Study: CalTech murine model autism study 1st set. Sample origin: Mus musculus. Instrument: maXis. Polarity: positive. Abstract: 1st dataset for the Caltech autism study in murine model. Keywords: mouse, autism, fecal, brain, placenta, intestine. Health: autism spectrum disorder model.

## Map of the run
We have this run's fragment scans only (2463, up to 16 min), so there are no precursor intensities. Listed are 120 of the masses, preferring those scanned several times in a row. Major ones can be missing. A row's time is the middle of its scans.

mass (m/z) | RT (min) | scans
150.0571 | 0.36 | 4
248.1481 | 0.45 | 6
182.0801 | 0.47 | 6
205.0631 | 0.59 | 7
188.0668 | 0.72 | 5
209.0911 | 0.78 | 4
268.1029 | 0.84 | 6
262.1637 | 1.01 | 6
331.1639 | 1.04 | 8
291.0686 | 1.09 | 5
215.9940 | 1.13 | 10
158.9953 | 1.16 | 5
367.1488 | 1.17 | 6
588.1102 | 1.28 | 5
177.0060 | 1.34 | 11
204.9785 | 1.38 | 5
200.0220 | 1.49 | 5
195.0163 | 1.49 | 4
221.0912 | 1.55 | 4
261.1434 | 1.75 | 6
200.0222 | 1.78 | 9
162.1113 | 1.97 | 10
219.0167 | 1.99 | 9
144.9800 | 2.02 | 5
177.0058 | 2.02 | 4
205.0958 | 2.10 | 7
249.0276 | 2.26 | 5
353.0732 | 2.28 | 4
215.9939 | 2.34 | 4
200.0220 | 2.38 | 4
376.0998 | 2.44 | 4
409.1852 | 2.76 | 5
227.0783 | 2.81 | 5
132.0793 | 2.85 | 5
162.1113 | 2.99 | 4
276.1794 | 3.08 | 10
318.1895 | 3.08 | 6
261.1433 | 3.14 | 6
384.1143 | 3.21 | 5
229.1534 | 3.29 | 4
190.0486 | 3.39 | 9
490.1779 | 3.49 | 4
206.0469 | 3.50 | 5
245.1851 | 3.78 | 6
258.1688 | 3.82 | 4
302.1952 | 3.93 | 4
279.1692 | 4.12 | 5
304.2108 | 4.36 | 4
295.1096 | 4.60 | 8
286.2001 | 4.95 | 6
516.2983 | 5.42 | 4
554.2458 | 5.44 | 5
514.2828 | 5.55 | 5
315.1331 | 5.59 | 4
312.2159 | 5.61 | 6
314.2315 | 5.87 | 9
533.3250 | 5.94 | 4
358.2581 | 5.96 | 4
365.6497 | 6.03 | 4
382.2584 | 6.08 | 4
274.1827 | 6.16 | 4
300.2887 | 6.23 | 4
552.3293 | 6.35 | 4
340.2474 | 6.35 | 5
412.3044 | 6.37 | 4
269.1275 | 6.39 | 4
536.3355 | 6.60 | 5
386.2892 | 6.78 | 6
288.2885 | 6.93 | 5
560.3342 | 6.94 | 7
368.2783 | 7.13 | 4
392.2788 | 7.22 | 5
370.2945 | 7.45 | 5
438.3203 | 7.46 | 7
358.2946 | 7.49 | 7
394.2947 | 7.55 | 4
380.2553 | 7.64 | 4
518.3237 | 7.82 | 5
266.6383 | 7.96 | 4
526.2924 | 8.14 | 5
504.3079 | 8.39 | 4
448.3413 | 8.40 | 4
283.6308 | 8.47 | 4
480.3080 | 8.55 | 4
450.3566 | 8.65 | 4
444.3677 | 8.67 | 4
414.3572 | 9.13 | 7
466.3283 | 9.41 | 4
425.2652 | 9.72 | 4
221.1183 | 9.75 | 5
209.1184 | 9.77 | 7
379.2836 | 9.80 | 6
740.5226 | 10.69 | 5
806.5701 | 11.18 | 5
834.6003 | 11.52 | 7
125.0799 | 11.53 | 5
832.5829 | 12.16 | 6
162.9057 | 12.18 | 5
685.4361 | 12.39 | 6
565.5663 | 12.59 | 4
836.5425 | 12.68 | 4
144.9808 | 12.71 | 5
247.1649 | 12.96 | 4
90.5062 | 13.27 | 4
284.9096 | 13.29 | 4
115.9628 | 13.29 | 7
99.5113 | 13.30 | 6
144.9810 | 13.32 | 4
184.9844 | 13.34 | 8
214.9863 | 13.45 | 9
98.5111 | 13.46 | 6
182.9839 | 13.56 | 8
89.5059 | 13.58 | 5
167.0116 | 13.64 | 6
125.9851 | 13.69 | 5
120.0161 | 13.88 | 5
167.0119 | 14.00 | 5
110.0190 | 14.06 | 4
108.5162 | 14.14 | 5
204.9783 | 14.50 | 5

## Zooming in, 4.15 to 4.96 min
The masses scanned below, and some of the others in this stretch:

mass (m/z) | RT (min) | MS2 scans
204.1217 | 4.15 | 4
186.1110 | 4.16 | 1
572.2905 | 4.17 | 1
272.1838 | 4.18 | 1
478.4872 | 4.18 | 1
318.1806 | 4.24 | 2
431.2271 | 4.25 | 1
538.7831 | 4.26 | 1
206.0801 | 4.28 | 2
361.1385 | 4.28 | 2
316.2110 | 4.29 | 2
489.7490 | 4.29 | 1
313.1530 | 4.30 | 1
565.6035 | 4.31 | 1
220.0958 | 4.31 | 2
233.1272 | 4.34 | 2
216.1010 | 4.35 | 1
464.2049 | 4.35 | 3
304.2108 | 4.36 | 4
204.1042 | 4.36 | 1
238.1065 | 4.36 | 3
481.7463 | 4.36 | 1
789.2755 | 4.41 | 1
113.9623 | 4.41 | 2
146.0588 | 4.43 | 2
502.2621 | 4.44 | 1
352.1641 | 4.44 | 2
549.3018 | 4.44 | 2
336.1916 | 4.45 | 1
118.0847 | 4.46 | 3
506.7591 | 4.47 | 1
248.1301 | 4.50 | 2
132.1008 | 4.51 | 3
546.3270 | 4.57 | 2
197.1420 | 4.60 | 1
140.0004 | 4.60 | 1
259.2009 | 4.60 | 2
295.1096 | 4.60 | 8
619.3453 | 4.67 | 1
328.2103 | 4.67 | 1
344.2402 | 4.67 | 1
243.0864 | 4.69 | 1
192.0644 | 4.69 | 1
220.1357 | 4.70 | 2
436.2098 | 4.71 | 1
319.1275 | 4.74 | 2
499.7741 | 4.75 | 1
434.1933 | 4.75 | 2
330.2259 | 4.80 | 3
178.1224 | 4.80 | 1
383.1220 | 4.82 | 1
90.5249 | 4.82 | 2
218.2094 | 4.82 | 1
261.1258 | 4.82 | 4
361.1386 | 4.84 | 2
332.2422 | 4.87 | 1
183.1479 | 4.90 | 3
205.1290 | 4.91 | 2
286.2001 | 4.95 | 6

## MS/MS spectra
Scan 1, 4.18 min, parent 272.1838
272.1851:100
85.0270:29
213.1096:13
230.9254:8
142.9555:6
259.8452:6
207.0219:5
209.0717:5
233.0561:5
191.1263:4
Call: Ion formula C14H26NO4+; adduct and structure open. This scan alone may not settle the call.

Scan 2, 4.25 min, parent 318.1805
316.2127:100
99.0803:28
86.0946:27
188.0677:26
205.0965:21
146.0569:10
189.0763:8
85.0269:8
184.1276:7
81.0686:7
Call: Tentative composition C17H24N3O3+. Estimated probability 0.58.
Annotated peaks:
- 81.0686: C6H9+
- 85.0269: C4H5O2+
- 86.0946: C5H12N+
- 99.0803: C6H11O+
- 188.0677: C11H10NO2+
- 205.0965: C11H13N2O2+

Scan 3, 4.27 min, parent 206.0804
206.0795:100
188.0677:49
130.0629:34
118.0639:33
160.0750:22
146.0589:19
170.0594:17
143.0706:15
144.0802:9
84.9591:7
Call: [M+H]+ of C11H11NO3. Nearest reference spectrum Indolelactic acid, O=C(O)C(O)Cc1c[nH]c2ccccc12; the fit is partial, so an isomer is as likely. Compound class: Indoles and derivatives.
Annotated peaks:
- 118.0639: C8H8N+
- 130.0629: C9H8N+
- 144.0802: C10H10N+
- 146.0589: C9H8NO+
- 160.0750: C10H10NO+
- 170.0594: C11H8NO+
- 188.0677: C11H10NO2+
- 206.0795: C11H12NO3+ precursor

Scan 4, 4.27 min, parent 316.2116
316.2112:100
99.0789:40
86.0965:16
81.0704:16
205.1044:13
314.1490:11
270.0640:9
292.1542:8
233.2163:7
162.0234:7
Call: Tentative composition C16H30NO5+.

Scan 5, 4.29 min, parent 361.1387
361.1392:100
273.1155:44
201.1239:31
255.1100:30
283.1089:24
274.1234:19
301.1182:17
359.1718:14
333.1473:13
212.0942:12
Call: Tentative composition C18H21N2O6+. This scan alone may not settle the call.

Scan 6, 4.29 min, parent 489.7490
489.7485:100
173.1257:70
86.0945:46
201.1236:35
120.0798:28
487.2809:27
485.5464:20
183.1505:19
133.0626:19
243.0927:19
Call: By mass alone: 120.0798 C8H10N+, 86.0945 C5H12N+.

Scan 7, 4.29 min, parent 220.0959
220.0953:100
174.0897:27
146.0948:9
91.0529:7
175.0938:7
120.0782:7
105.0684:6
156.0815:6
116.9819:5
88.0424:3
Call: Ion formula C12H14NO3+; adduct and structure open. Estimated probability 0.99.
Annotated peaks:
- 91.0529: C7H7+
- 105.0684: C8H9+
- 146.0948: C10H12N+
- 174.0897: C11H12NO+
- 220.0953: C12H14NO3+ precursor

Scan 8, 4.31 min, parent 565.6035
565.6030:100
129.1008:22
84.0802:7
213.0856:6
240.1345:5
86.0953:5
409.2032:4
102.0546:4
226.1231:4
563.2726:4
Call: Candidate ion formulas, none certain: C37H77N2O+, score 0.11. By mass alone: 102.0546 C4H8NO2+, 86.0953 C5H12N+, 84.0802 C5H10N+.

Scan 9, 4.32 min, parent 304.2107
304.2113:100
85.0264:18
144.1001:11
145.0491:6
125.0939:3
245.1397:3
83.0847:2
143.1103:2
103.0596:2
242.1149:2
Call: Lipid: CAR 8:0;O (C15H29NO5, [M+H]+). The places of the oxygens and of any double bond are not determined.
Annotated peaks:
- 83.0847: C6H11+
- 85.0264: C4H5O2+
- 125.0939: C8H13O+
- 144.1001: C7H14NO2+
- 145.0491: C6H9O4+
- 304.2113: C15H30NO5+ precursor

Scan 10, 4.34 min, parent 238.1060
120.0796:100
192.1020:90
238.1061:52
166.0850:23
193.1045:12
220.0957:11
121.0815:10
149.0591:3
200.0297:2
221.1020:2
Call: Ion C12H16NO4+, likely [M+H]+ of C12H15NO4; structure open. Estimated probability 0.98. Class: Carboxylic acids and derivatives.
Annotated peaks:
- 120.0796: C8H10N+
- 166.0850: C9H12NO2+
- 192.1020: C11H14NO2+
- 220.0957: C12H14NO3+
- 238.1061: C12H16NO4+ precursor

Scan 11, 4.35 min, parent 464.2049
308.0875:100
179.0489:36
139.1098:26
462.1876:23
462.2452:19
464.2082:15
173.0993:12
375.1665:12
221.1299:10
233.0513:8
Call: Tentatively 4-hydroxynonenal glutathione, CCCCCC(O)C(CC=O)SCC(NC(=O)CCC(N)C(=O)O)C(=O)NCC(=O)O or a related isomer (C19H33N3O8S, [M+H]+). This scan alone may not settle the call. Estimated probability 0.54.
Annotated peaks:
- 139.1098: C9H15O+
- 173.0993: C9H17OS+
- 179.0489: C13H7O+
- 308.0875: C10H18N3O6S+
Candidates for C19H33N3O8S [M+H]+, with the chance of each:
- 4-hydroxynonenal glutathione, CCCCCC(O)C(CC=O)SCC(NC(=O)CCC(N)C(=O)O)C(=O)NCC(=O)O (24%)
- GSHNA, CCCCCC1OC(O)CC1SCC(NC(=O)CCC(N)C(=O)O)C(=O)NCC(=O)O (18%)
- something else (58%)

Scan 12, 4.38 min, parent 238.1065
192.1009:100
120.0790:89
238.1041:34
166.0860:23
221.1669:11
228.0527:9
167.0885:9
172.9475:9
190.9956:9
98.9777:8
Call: [M+H]+ of C12H15NO4; best candidate, uncertain: N-lactoyl-phenylalanine, CC(O)C(=O)NC(Cc1ccccc1)C(=O)O. Estimated probability 0.57. Class: Carboxylic acids and derivatives. This scan alone may not settle the call.
Annotated peaks:
- 120.0790: C8H10N+
- 166.0860: C9H12NO2+
- 192.1009: C11H14NO2+
- 238.1041: C12H16NO4+ precursor
Candidates for C12H15NO4 [M+H]+, with the chance of each:
- N-lactoyl-phenylalanine, CC(O)C(=O)NC(Cc1ccccc1)C(=O)O (57%)
- 3-hydroxypropionyl phenylalanine, O=C(CCO)NC(Cc1ccccc1)C(=O)O (6%)
- something else (37%)

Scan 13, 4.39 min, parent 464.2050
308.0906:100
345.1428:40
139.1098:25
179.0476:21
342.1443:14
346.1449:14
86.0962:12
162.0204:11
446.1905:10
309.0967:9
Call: [M+H]+ of C19H33N3O8S; probably 4-hydroxynonenal glutathione, CCCCCC(O)C(CC=O)SCC(NC(=O)CCC(N)C(=O)O)C(=O)NCC(=O)O or a near isomer. Estimated probability 0.77. Class: Carboxylic acids and derivatives.
Annotated peaks:
- 86.0962: C5H12N+
- 139.1098: C9H15O+
- 162.0204: C5H8NO3S+
- 308.0906: C10H18N3O6S+
- 446.1905: C19H32N3O7S+

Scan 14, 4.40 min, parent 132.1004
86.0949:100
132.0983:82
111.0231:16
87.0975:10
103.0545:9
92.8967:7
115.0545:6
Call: Candidate ion formulas, none certain: C6H14NO2+, score 0.30. Precursor loses CH2O2 to 86.0949. By mass alone: 86.0949 C5H12N+.

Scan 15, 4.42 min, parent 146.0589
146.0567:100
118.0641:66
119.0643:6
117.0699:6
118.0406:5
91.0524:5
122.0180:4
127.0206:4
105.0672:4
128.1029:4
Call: Candidate ion formulas, none certain: C9H8NO+, score 0.87. Assuming C9H8NO+: fragment formulas: 118.0641 C8H8N+, 91.0524 C7H7+. Precursor loses CO to 118.0641.

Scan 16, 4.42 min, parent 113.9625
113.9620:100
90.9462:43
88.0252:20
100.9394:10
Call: Reads as inorganic or metal-containing ion. This scan alone may not settle the call. Estimated probability 0.77.

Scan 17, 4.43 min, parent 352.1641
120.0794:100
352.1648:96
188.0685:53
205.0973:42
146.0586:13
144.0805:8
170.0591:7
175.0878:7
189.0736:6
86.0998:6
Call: Level 3: C20H21N3O3 | [M+H]+ | H-phe-trp-oh or isomer | NC(Cc1ccccc1)C(=O)NC(Cc1c[nH]c2ccccc12)C(=O)O. Compound class: Carboxylic acids and derivatives.
Annotated peaks:
- 120.0794: C8H10N+
- 144.0805: C10H10N+
- 146.0586: C9H8NO+
- 188.0685: C11H10NO2+
- 205.0973: C11H13N2O2+
- 352.1648: C20H22N3O3+ precursor

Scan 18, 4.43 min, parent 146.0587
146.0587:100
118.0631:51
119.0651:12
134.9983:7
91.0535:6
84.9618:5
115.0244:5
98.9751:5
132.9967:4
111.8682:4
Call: Ion formula C9H8NO+; adduct and structure open. This scan alone may not settle the call. Estimated probability 0.92.
Annotated peaks:
- 91.0535: C7H7+
- 118.0631: C8H8N+
- 146.0587: C9H8NO+ precursor

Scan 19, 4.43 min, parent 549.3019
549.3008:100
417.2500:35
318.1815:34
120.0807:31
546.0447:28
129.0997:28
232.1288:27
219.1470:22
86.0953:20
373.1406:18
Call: By mass alone: 120.0807 C8H10N+, 86.0953 C5H12N+.

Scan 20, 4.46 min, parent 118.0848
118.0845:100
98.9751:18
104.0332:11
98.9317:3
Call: Tentative composition C5H12NO2+. This scan alone may not settle the call.

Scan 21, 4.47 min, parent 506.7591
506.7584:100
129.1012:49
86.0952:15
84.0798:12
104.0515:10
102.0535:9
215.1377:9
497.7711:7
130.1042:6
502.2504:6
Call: By mass alone: 102.0535 C4H8NO2+, 86.0952 C5H12N+, 84.0798 C5H10N+.

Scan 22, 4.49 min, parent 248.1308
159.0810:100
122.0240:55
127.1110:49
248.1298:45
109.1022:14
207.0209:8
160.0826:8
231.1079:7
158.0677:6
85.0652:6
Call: Tentative composition C11H22NO3S+. This scan alone may not settle the call.

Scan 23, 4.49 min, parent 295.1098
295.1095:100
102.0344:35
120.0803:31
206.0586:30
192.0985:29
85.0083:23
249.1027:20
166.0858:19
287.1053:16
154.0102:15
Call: Tentative composition C14H19N2O3S+. This scan alone may not settle the call.

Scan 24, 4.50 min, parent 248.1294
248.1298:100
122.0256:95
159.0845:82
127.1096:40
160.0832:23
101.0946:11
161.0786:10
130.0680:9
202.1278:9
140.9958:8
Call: Ion C11H22NO3S+, likely [M+H]+ of C11H21NO3S; structure open. This scan alone may not settle the call. Estimated probability 0.76.
Annotated peaks:
- 101.0946: C6H13O+
- 122.0256: C3H8NO2S+
- 127.1096: C8H15O+
- 130.0680: C6H12NS+
- 248.1298: C11H22NO3S+ precursor

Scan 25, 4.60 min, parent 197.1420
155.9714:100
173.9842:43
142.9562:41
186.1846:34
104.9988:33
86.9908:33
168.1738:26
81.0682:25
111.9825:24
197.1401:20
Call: No confident match or formula.

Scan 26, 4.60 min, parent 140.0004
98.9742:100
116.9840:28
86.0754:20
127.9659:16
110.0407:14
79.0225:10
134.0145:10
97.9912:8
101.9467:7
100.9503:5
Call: Ion formula C2H6NO4S+; adduct and structure open. This scan alone may not settle the call. Estimated probability 0.94.
Annotated peaks:
- 98.9742: H3O4S+

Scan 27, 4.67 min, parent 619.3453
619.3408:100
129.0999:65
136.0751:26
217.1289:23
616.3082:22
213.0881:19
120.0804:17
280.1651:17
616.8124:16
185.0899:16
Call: By mass alone: 120.0804 C8H10N+.

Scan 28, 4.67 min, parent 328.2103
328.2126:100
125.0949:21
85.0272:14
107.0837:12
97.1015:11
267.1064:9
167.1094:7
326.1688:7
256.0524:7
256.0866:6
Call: Tentative composition C17H30NO5+.

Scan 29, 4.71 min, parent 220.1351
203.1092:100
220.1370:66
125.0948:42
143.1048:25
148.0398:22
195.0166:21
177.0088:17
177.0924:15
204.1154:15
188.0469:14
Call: Tentative composition C10H22NO2S+. This spectrum alone may not be enough to confirm it.

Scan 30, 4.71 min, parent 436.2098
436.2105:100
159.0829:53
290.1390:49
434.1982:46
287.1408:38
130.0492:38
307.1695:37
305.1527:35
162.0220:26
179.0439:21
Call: Tentative composition C18H34N3O7S+. This scan alone may not settle the call. Estimated probability 0.73.
Annotated peaks:
- 130.0492: C5H8NO3+
- 159.0829: C8H15OS+
- 162.0220: C5H8NO3S+
- 179.0439: C8H7N2O3+
- 287.1408: C13H23N2O3S+
- 436.2105: C18H34N3O7S+ precursor
Candidates for C18H33N3O7S [M+H]+, with the chance of each:
- CCC(O)CCCCCSCC(NC(=O)CCC(N)C(=O)O)C(=O)NCC(=O)O (in silico) (5%)
- NC(CCC(=O)NC(CSCCCCCCCCO)C(=O)NCC(=O)O)C(=O)O (in silico) (4%)
- Glutamyl-S-(C8H17O)-cysteinylglycine, CCCCCCCC(O)SCC(NC(=O)CCC(N)C(=O)O)C(=O)NCC(=O)O (3%)
- something else (88%)

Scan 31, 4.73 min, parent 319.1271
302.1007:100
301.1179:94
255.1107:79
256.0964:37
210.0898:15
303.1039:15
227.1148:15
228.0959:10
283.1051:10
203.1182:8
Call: Ion C16H19N2O5+, likely [M+H]+ of C16H18N2O5; structure open. Estimated probability 0.83.
Annotated peaks:
- 203.1182: C12H15N2O+
- 210.0898: C14H12NO+
- 227.1148: C14H15N2O+
- 255.1107: C15H15N2O2+
- 256.0964: C15H14NO3+
- 283.1051: C16H15N2O3+
- 301.1179: C16H17N2O4+
- 302.1007: C16H16NO5+
Candidates for C16H18N2O5 [M+H]+, with the chance of each:
- C=CC1=C(C)C(=O)NC1=CC1(O)NC(=O)C(CCC(=O)O)=C1C (16%)
- C=CC1=C(C)C(=O)NC1(O)C=C1NC(=O)C(CCC(=O)O)=C1C (15%)
- C=CC1=C(C)C(O)(C=C2NC(=O)C(CCC(=O)O)=C2C)NC1=O (12%)
- C=CC1=C(C)C(=CC2(O)NC(=O)C(CCC(=O)O)=C2C)NC1=O (12%)
- something else (45%)

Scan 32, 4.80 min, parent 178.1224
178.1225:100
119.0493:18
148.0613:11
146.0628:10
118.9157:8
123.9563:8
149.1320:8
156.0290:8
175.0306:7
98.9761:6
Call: Ion formula C11H16NO+; adduct and structure open. This scan alone may not settle the call.

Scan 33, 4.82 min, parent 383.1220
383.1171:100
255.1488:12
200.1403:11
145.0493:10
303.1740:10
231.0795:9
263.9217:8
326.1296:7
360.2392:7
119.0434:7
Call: Tentative composition C18H20N2NaO6+. This ion alone may not settle the call.

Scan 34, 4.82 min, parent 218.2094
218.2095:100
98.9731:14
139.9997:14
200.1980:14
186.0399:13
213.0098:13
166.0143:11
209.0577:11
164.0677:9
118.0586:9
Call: Tentative composition C12H28NO2+. This scan alone may not settle the call.

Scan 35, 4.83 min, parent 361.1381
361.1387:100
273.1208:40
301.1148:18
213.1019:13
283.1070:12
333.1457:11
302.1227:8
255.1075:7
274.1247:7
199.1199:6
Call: Tentative composition C18H21N2O6+. This scan alone may not settle the call. Estimated probability 0.79.
Annotated peaks:
- 199.1199: C13H15N2+
- 213.1019: C13H13N2O+
- 273.1208: C15H17N2O3+
- 283.1070: C16H15N2O3+
- 301.1148: C16H17N2O4+
- 361.1387: C18H21N2O6+ precursor

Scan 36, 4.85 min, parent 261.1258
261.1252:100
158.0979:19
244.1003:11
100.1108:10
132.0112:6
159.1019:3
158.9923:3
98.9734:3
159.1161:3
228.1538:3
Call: Tentative composition C11H21N2O3S+. Estimated probability 0.75.
Annotated peaks:
- 100.1108: C6H14N+
- 132.0112: C4H6NO2S+
- 158.0979: C8H16NS+
- 244.1003: C11H18NO3S+
- 261.1252: C11H21N2O3S+ precursor
Candidates for C11H20N2O3S [M+H]+, with the chance of each:
- 2-[(2-pentyl-1,3-thiazolidine-4-carbonyl)amino]acetic acid, CCCCCC1NC(C(=O)NCC(=O)O)CS1 (14%)
- NC(CSCC(=O)N1CCCCCC1)C(=O)O (3%)
- something else (83%)

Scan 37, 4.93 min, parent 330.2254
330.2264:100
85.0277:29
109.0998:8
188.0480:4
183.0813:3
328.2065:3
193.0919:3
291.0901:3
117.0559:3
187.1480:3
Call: Tentative composition C17H32NO5+. Estimated probability 0.58. Class: Fatty Acyls.
Annotated peaks:
- 85.0277: C4H5O2+
- 109.0998: C8H13+
- 187.1480: C14H19+
- 330.2264: C17H32NO5+ precursor

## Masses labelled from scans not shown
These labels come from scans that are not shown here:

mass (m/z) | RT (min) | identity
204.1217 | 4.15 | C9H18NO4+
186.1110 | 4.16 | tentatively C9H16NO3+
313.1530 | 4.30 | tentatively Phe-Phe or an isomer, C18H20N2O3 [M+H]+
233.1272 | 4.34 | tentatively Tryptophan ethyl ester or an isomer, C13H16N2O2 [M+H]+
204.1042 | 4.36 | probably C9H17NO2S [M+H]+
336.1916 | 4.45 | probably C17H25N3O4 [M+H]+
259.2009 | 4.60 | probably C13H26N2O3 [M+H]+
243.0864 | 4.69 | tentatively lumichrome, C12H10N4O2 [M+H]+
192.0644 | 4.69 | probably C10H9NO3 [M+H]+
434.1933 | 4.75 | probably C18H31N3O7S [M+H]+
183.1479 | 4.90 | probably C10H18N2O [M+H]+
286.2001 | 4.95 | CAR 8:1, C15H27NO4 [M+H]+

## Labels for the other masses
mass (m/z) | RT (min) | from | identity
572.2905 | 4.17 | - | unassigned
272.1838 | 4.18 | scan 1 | probably C14H26NO4+
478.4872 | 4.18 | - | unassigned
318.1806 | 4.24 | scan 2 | tentatively C17H24N3O3+
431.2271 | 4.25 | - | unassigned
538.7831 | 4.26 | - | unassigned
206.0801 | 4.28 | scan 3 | tentatively Indolelactic acid or an isomer, C11H11NO3 [M+H]+
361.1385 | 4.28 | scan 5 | tentatively C18H21N2O6+
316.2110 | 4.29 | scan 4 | tentatively C16H30NO5+
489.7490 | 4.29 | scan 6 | unassigned
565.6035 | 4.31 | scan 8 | unassigned
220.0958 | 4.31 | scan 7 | C12H14NO3+
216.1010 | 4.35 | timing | probably [M+H-NH3]+ of the molecule that gives 233.1272 (tentatively Tryptophan ethyl ester or an isomer)
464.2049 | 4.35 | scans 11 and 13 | likely 4-hydroxynonenal glutathione or an isomer, C19H33N3O8S [M+H]+
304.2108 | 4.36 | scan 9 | CAR 8:0;O, C15H29NO5 [M+H]+
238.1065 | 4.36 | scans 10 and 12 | tentatively N-lactoyl-phenylalanine, C12H15NO4 [M+H]+
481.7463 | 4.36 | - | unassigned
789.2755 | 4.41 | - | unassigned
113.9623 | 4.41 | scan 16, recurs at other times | probably an inorganic or metal-containing ion (perhaps background, or a peak's tail)
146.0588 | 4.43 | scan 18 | probably C9H8NO+
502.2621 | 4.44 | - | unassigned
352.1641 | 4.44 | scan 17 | tentatively H-phe-trp-oh or an isomer, C20H21N3O3 [M+H]+
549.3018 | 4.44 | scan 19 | unassigned
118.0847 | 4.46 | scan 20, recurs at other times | tentatively C5H12NO2+ (perhaps background, or a peak's tail)
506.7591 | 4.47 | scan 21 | unassigned
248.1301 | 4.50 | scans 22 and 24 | probably C11H21NO3S [M+H]+
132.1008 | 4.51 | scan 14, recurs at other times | unassigned (perhaps background, or a peak's tail)
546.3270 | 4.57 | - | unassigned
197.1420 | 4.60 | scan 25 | unassigned
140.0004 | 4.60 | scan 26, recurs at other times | probably C2H6NO4S+ (perhaps background, or a peak's tail)
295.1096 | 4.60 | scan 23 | tentatively C14H19N2O3S+
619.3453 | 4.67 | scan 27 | unassigned
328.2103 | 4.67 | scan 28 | tentatively C17H30NO5+
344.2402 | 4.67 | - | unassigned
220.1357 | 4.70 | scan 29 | tentatively C10H22NO2S+
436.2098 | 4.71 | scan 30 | tentatively C18H34N3O7S+
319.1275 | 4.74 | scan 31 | probably C16H18N2O5 [M+H]+
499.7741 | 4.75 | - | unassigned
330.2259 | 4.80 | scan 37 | tentatively C17H32NO5+
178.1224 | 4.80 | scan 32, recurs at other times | probably C11H16NO+ (perhaps background, or a peak's tail)
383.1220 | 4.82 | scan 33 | tentatively C18H20N2NaO6+
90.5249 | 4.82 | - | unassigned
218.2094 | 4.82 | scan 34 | tentatively C12H28NO2+
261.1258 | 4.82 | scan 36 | tentatively C11H21N2O3S+
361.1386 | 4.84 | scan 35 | tentatively C18H21N2O6+
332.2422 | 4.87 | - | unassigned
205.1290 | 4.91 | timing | probably [M+Na]+ of the molecule that gives 183.1479 (C10H18N2O)

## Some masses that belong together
- At 4.34 min, 2 masses probably come from one molecule, tentatively Tryptophan ethyl ester or an isomer (C13H16N2O2): 233.1272 [M+H]+ and 216.1010 [M+H-NH3]+.
- At 4.90 min, 2 masses probably come from one molecule, C10H18N2O: 183.1479 [M+H]+ and 205.1290 [M+Na]+.